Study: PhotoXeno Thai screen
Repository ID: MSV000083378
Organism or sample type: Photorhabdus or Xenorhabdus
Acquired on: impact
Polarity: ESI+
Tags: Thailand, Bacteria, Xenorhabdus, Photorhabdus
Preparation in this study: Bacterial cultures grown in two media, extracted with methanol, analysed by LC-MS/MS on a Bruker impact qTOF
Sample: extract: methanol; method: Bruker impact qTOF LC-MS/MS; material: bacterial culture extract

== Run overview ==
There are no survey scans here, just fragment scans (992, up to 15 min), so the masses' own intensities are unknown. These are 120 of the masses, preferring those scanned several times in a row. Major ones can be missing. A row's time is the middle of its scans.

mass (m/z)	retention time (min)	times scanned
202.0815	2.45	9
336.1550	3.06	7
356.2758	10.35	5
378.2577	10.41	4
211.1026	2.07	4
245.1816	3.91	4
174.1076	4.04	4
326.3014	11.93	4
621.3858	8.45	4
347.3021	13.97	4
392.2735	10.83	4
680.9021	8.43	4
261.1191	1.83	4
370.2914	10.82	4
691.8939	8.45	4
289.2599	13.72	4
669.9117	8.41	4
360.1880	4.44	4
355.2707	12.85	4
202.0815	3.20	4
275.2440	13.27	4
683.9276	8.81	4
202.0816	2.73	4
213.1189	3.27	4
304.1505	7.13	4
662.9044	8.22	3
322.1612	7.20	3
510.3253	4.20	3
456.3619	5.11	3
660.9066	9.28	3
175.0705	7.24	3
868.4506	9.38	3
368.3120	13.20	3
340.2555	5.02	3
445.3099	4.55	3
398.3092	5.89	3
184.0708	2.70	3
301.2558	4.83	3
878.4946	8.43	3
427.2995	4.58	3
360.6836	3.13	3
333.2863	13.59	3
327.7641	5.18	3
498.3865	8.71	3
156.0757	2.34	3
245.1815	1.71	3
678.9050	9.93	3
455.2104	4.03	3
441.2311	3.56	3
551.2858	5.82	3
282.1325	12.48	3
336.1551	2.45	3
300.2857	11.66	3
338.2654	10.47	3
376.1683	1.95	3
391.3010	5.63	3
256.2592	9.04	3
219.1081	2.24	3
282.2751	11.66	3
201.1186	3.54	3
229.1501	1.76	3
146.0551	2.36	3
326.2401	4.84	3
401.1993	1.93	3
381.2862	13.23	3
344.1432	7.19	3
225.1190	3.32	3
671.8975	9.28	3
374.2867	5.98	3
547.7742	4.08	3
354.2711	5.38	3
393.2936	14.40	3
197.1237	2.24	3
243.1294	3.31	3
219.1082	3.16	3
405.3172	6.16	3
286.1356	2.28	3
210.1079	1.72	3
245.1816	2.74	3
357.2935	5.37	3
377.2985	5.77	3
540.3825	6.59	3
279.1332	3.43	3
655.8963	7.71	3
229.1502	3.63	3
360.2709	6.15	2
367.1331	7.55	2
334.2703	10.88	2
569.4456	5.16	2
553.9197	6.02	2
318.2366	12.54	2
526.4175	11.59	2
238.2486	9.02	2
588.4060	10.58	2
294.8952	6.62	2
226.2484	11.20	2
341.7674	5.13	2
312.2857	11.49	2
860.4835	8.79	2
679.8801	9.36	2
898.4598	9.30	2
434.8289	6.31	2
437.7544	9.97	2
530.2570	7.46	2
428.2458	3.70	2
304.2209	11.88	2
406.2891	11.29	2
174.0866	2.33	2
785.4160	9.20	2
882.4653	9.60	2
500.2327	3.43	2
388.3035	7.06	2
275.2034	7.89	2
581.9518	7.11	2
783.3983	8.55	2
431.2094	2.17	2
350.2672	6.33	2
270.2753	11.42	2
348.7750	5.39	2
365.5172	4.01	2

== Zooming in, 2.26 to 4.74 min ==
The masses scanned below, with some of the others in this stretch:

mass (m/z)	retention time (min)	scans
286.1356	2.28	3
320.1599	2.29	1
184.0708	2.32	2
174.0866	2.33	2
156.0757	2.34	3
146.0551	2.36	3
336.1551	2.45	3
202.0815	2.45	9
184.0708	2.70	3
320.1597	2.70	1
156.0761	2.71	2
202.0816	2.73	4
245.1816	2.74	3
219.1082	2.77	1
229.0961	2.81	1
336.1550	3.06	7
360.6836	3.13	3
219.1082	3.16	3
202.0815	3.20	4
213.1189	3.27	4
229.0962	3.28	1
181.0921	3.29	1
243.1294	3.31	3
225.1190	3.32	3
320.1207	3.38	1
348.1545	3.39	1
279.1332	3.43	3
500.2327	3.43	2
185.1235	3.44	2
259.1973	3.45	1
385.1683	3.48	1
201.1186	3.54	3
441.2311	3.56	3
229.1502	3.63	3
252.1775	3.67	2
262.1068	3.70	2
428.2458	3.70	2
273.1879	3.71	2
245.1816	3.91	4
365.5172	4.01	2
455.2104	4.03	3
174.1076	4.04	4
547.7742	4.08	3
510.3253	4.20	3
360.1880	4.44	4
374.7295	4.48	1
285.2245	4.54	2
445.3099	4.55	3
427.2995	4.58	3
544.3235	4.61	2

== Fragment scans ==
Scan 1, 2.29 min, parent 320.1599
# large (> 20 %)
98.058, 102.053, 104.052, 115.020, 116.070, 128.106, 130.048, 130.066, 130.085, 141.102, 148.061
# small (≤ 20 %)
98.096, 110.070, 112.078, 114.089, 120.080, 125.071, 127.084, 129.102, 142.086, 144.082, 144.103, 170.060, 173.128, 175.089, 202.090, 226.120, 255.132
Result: Small ions: 144.103 C7H14NO2+, 116.070 C5H10NO2+, 102.053 C4H8NO2+, 98.096 C6H12N+.

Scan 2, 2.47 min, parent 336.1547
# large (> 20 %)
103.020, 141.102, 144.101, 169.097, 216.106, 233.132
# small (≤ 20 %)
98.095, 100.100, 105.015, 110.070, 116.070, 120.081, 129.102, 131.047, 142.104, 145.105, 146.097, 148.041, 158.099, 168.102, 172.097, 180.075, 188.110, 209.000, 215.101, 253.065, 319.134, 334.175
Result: Small ions: 116.070 C5H10NO2+, 98.095 C6H12N+.

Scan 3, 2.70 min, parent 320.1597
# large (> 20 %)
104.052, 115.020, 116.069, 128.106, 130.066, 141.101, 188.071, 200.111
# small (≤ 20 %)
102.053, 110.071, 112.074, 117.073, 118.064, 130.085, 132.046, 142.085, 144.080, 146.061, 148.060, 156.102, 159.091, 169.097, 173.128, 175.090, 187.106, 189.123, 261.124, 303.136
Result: Neutral losses: NH3 to 303.136. Tentative formulas, best first: C13H26N3O4S+ 0.59. Top candidate: [M+H]+ of C13H25N3O4S. Under C13H26N3O4S+: assigned product ions: 303.136 C13H23N2O4S+, 261.124 C11H21N2O3S+, 200.111 C10H18NOS+, 189.123 C8H17N2O3+, 188.071 C8H14NO2S+, 187.106 C8H15N2O3+, 175.090 C7H15N2OS+, 173.128 C8H17N2O2+, 169.097 C8H13N2O2+, 159.091 C10H11N2+, 156.102 C8H14NO2+, 148.060 C5H10NO4+, 146.061 C6H12NOS+, 144.080 C10H10N+, 142.085 C7H12NO2+, 141.101 C7H13N2O+, 132.046 C5H10NOS+, 130.085 C6H12NO2+, 130.066 C6H12NS+, 128.106 C7H14NO+, 118.064 C8H8N+, 116.069 C5H10NO2+, 115.020 C5H7OS+, 112.074 C6H10NO+, 110.071 C5H8N3+, 104.052 C4H10NS+, 102.053 C4H8NO2+.

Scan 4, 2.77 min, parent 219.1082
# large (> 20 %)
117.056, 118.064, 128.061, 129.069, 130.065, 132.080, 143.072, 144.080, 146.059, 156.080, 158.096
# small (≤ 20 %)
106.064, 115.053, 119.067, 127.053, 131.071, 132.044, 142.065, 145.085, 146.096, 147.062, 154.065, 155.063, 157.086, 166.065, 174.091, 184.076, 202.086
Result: Ion C12H15N2O2+, likely [M+H]+ of C12H14N2O2; structure open.
Fragment ions:
115.053 C9H7+
118.064 C8H8N+
129.069 C10H9+ (loss of C2H6N2O2)
130.065 C9H8N+ (loss of C3H7NO2)
132.044 C8H6NO+ (loss of C4H9NO)
132.080 C9H10N+ (loss of C3H5NO2)
142.065 C10H8N+ (loss of C2H7NO2)
144.080 C10H10N+ (loss of C2H5NO2)
146.059 C9H8NO+ (loss of C3H7NO)
146.096 C10H12N+ (loss of C2H3NO2)
154.065 C11H8N+
156.080 C11H10N+ (loss of CH5NO2)
158.096 C11H12N+ (loss of CH3NO2)
174.091 C11H12NO+ (loss of CH3NO)
184.076 C12H10NO+ (loss of H2O + NH3)
202.086 C12H12NO2+ (loss of NH3)

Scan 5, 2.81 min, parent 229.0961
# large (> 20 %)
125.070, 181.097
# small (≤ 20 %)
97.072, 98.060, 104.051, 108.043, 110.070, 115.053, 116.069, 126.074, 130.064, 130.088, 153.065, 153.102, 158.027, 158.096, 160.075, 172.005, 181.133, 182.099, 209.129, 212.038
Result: Best ion formula, uncertain: C10H17N2O2S+. A better scan would help confirm this.
Fragment ions:
108.043 C6H6NO+
116.069 C5H10NO2+
125.070 C6H9N2O+
153.065 C7H9N2O2+ (loss of C3H8S)
153.102 C8H13N2O+ (loss of C2H4OS)
181.097 C9H13N2O2+ (loss of CH4S)

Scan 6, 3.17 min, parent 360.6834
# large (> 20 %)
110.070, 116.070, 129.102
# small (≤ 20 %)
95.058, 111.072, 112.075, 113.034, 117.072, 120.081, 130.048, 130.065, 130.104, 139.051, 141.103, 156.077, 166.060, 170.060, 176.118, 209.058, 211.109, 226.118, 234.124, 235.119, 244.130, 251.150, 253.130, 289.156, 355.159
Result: Small ions: 120.081 C8H10N+, 116.070 C5H10NO2+.

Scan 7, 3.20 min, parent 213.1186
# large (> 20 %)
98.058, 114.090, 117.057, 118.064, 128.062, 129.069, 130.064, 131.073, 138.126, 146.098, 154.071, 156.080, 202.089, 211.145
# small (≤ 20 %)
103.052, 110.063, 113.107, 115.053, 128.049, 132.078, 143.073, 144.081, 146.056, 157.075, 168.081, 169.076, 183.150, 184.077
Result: Small ions: 113.107 C6H13N2+.

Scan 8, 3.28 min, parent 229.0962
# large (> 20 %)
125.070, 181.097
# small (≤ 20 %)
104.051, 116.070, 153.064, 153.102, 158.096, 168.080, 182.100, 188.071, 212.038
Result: [M+H]+ of C10H16N2O2S; a weak lead is cyclo(methionylpropyl), CSCCC1NC(=O)C2CCCN2C1=O or something close to it.
Fragment ions:
125.070 C6H9N2O+
153.102 C8H13N2O+ (loss of C2H4OS)
181.097 C9H13N2O2+ (loss of CH4S)

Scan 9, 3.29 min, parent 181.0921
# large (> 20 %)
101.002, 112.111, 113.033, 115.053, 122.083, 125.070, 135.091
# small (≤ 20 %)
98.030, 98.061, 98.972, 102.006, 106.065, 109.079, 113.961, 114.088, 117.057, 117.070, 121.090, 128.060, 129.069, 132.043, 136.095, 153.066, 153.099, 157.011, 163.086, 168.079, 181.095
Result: Small ions: 136.095 C5H14NO3+, 112.111 C7H14N+.

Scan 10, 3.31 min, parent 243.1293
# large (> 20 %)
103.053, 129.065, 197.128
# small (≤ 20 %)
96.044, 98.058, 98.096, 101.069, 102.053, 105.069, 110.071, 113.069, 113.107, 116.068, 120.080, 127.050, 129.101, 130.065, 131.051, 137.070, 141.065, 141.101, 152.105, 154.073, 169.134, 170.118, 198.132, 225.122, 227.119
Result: Ion C11H19N2O4+, likely [M+H]+ of C11H18N2O4; structure open. A better scan would help confirm this.
Fragment ions:
96.044 C5H6NO+
98.058 C5H8NO+
98.096 C6H12N+
101.069 C4H9N2O+
102.053 C4H8NO2+
103.053 C8H7+
105.069 C8H9+
113.069 C5H9N2O+
113.107 C6H13N2+
116.068 C5H10NO2+
120.080 C8H10N+
127.050 C5H7N2O2+
129.065 C5H9N2O2+
137.070 C7H9N2O+
141.065 C6H9N2O2+
141.101 C7H13N2O+
152.105 C9H14NO+ (loss of C2H5NO3)
169.134 C9H17N2O+ (loss of C2H2O3)
170.118 C9H16NO2+ (loss of C2H3NO2)
197.128 C10H17N2O2+ (loss of CH2O2)
225.122 C11H17N2O3+ (loss of H2O)

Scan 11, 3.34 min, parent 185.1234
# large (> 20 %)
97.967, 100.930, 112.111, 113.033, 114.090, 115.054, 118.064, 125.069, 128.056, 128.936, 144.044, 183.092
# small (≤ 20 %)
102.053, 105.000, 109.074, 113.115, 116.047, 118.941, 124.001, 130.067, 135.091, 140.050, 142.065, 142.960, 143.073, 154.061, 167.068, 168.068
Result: Small ions: 112.111 C7H14N+.

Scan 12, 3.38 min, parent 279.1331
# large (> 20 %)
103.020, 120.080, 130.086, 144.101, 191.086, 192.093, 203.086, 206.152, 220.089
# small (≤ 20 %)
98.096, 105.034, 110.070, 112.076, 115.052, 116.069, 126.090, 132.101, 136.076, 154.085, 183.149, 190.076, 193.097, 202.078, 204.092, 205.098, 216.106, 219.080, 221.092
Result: Small ions: 116.069 C5H10NO2+, 98.096 C6H12N+.

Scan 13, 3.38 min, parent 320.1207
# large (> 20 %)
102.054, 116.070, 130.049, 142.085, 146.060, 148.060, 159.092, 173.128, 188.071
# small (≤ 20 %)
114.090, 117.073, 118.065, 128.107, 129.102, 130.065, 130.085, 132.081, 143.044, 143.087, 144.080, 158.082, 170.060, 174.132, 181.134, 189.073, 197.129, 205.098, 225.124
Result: Best ion formula, uncertain: C15H18N3O5+.
Fragment ions:
102.054 C4H8NO2+
114.090 C6H12NO+
116.070 C5H10NO2+
118.065 C8H8N+
128.107 C7H14NO+
130.049 C5H8NO3+
130.065 C9H8N+
130.085 C6H12NO2+
132.081 C9H10N+
142.085 C7H12NO2+
143.044 C5H7N2O3+
144.080 C10H10N+
146.060 C9H8NO+
148.060 C5H10NO4+
159.092 C10H11N2+
170.060 C11H8NO+
188.071 C11H10NO2+
205.098 C11H13N2O2+

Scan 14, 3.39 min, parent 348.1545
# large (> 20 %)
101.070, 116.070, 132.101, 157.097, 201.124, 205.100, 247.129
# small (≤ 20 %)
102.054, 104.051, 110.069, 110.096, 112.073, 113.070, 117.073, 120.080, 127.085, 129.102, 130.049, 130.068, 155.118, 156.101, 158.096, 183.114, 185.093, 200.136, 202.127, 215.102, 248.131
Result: Ion C14H26N3O5S+, likely [M+H]+ of C14H25N3O5S; structure open.
Fragment ions:
101.070 C4H9N2O+
102.054 C4H8NO2+
104.051 C4H10NS+
110.069 C5H8N3+
110.096 C7H12N+
112.073 C6H10NO+
113.070 C5H9N2O+
116.070 C5H10NO2+
120.080 C8H10N+
127.085 C6H11N2O+
130.049 C5H8NO3+
130.068 C6H12NS+
132.101 C6H14NO2+
155.118 C8H15N2O+
156.101 C8H14NO2+
157.097 C7H13N2O2+
158.096 C11H12N+
200.136 C9H18N3O2+
201.124 C9H17N2O3+
205.100 C8H17N2O2S+
215.102 C9H15N2O4+
247.129 C10H19N2O5+
Possible structures for C14H25N3O5S [M+H]+ (probability):
0.24 Thr-Met-Pro, CSCCC(NC(=O)C(N)C(C)O)C(=O)N1CCCC1C(=O)O
0.76 none of these

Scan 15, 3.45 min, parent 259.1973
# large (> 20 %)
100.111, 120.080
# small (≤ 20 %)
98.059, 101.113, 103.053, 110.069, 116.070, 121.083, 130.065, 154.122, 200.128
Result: Small ions: 100.111 C6H14N+. Tentative formulas, best first: C13H27N2O3+ 0.15.

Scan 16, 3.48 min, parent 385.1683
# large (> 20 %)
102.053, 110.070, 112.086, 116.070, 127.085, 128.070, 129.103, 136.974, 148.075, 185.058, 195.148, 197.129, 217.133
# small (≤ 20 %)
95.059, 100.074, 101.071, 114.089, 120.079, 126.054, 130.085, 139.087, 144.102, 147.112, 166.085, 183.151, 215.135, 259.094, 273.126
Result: Small ions: 116.070 C5H10NO2+, 102.053 C4H8NO2+, 101.071 C4H9N2O+.

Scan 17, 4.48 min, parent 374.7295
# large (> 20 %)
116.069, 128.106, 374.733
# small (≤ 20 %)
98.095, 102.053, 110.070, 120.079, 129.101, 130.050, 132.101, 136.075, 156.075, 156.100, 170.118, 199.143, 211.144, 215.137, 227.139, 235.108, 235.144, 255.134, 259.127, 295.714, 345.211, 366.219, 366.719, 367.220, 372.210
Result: Small ions: 116.069 C5H10NO2+, 102.053 C4H8NO2+, 98.095 C6H12N+.

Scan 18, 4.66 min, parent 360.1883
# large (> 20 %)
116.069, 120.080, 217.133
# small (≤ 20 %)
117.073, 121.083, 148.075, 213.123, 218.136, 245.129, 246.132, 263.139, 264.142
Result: [M+H]+ of C19H25N3O4; a weak lead is Pro-Phe-Pro, O=C(NC(Cc1ccccc1)C(=O)N1CCCC1C(=O)O)C1CCCN1 or something close to it.
Fragment ions:
116.069 C5H10NO2+
120.080 C8H10N+
213.123 C10H17N2O3+
217.133 C13H17N2O+
245.129 C14H17N2O2+
263.139 C14H19N2O3+ (loss of C5H7NO)
Possible structures for C19H25N3O4 [M+H]+ (probability):
0.48 Pro-Phe-Pro, O=C(NC(Cc1ccccc1)C(=O)N1CCCC1C(=O)O)C1CCCN1
0.08 Phe-Pro-Pro, NC(Cc1ccccc1)C(=O)N1CCCC1C(=O)N1CCCC1C(=O)O
0.44 none of these

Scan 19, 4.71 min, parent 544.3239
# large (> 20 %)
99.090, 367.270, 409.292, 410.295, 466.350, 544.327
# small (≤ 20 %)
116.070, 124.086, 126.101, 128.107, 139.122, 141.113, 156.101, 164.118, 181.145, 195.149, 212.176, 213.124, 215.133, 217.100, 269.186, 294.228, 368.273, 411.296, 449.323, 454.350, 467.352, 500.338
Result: Small ions: 116.070 C5H10NO2+, 99.090 C5H11N2+.

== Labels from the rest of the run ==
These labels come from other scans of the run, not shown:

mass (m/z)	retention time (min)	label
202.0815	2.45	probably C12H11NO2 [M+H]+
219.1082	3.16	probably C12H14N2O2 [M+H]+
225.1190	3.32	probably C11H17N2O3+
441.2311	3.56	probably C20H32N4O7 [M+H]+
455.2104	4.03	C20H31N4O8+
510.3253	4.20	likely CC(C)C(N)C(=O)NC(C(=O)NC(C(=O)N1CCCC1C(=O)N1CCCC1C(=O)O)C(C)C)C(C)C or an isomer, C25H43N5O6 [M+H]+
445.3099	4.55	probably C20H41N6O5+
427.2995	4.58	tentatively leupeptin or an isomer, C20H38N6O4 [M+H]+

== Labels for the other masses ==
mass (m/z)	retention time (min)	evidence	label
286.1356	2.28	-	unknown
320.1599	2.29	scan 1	unknown
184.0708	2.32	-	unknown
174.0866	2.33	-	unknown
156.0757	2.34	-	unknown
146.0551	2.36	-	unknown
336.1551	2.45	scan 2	unknown
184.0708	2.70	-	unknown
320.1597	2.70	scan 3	unknown
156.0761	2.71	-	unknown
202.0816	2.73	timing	probably [M+H-NH3]+ of the molecule that gives 219.1082 (C12H14N2O2)
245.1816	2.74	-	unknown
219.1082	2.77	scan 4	probably C12H14N2O2 [M+H]+
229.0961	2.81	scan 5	tentatively C10H17N2O2S+
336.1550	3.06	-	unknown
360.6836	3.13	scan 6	unknown
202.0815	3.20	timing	probably [M+H-NH3]+ of the molecule that gives 219.1082 (C12H14N2O2)
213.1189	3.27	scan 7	unknown
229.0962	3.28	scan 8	tentatively cyclo(methionylpropyl) or an isomer, C10H16N2O2S [M+H]+
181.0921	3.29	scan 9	unknown
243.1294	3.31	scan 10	probably C11H18N2O4 [M+H]+
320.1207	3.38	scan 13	tentatively C15H18N3O5+
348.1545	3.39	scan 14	probably C14H25N3O5S [M+H]+
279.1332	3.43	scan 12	unknown
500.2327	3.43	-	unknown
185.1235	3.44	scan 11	unknown
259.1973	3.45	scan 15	unknown
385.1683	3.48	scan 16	unknown
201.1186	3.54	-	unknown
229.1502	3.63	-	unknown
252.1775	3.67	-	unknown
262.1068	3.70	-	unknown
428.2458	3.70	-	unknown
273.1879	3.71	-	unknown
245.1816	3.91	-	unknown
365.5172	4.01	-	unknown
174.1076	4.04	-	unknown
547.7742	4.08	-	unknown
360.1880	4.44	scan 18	tentatively Pro-Phe-Pro or an isomer, C19H25N3O4 [M+H]+
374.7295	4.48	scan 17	unknown
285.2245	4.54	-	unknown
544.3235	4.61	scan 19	unknown

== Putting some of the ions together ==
- At 2.77 min, 2 masses probably come from one molecule, C12H14N2O2: 219.1082 [M+H]+ and 202.0816 [M+H-NH3]+.
- At 3.16 min, 2 masses probably come from one molecule, C12H14N2O2: 219.1082 [M+H]+ and 202.0815 [M+H-NH3]+.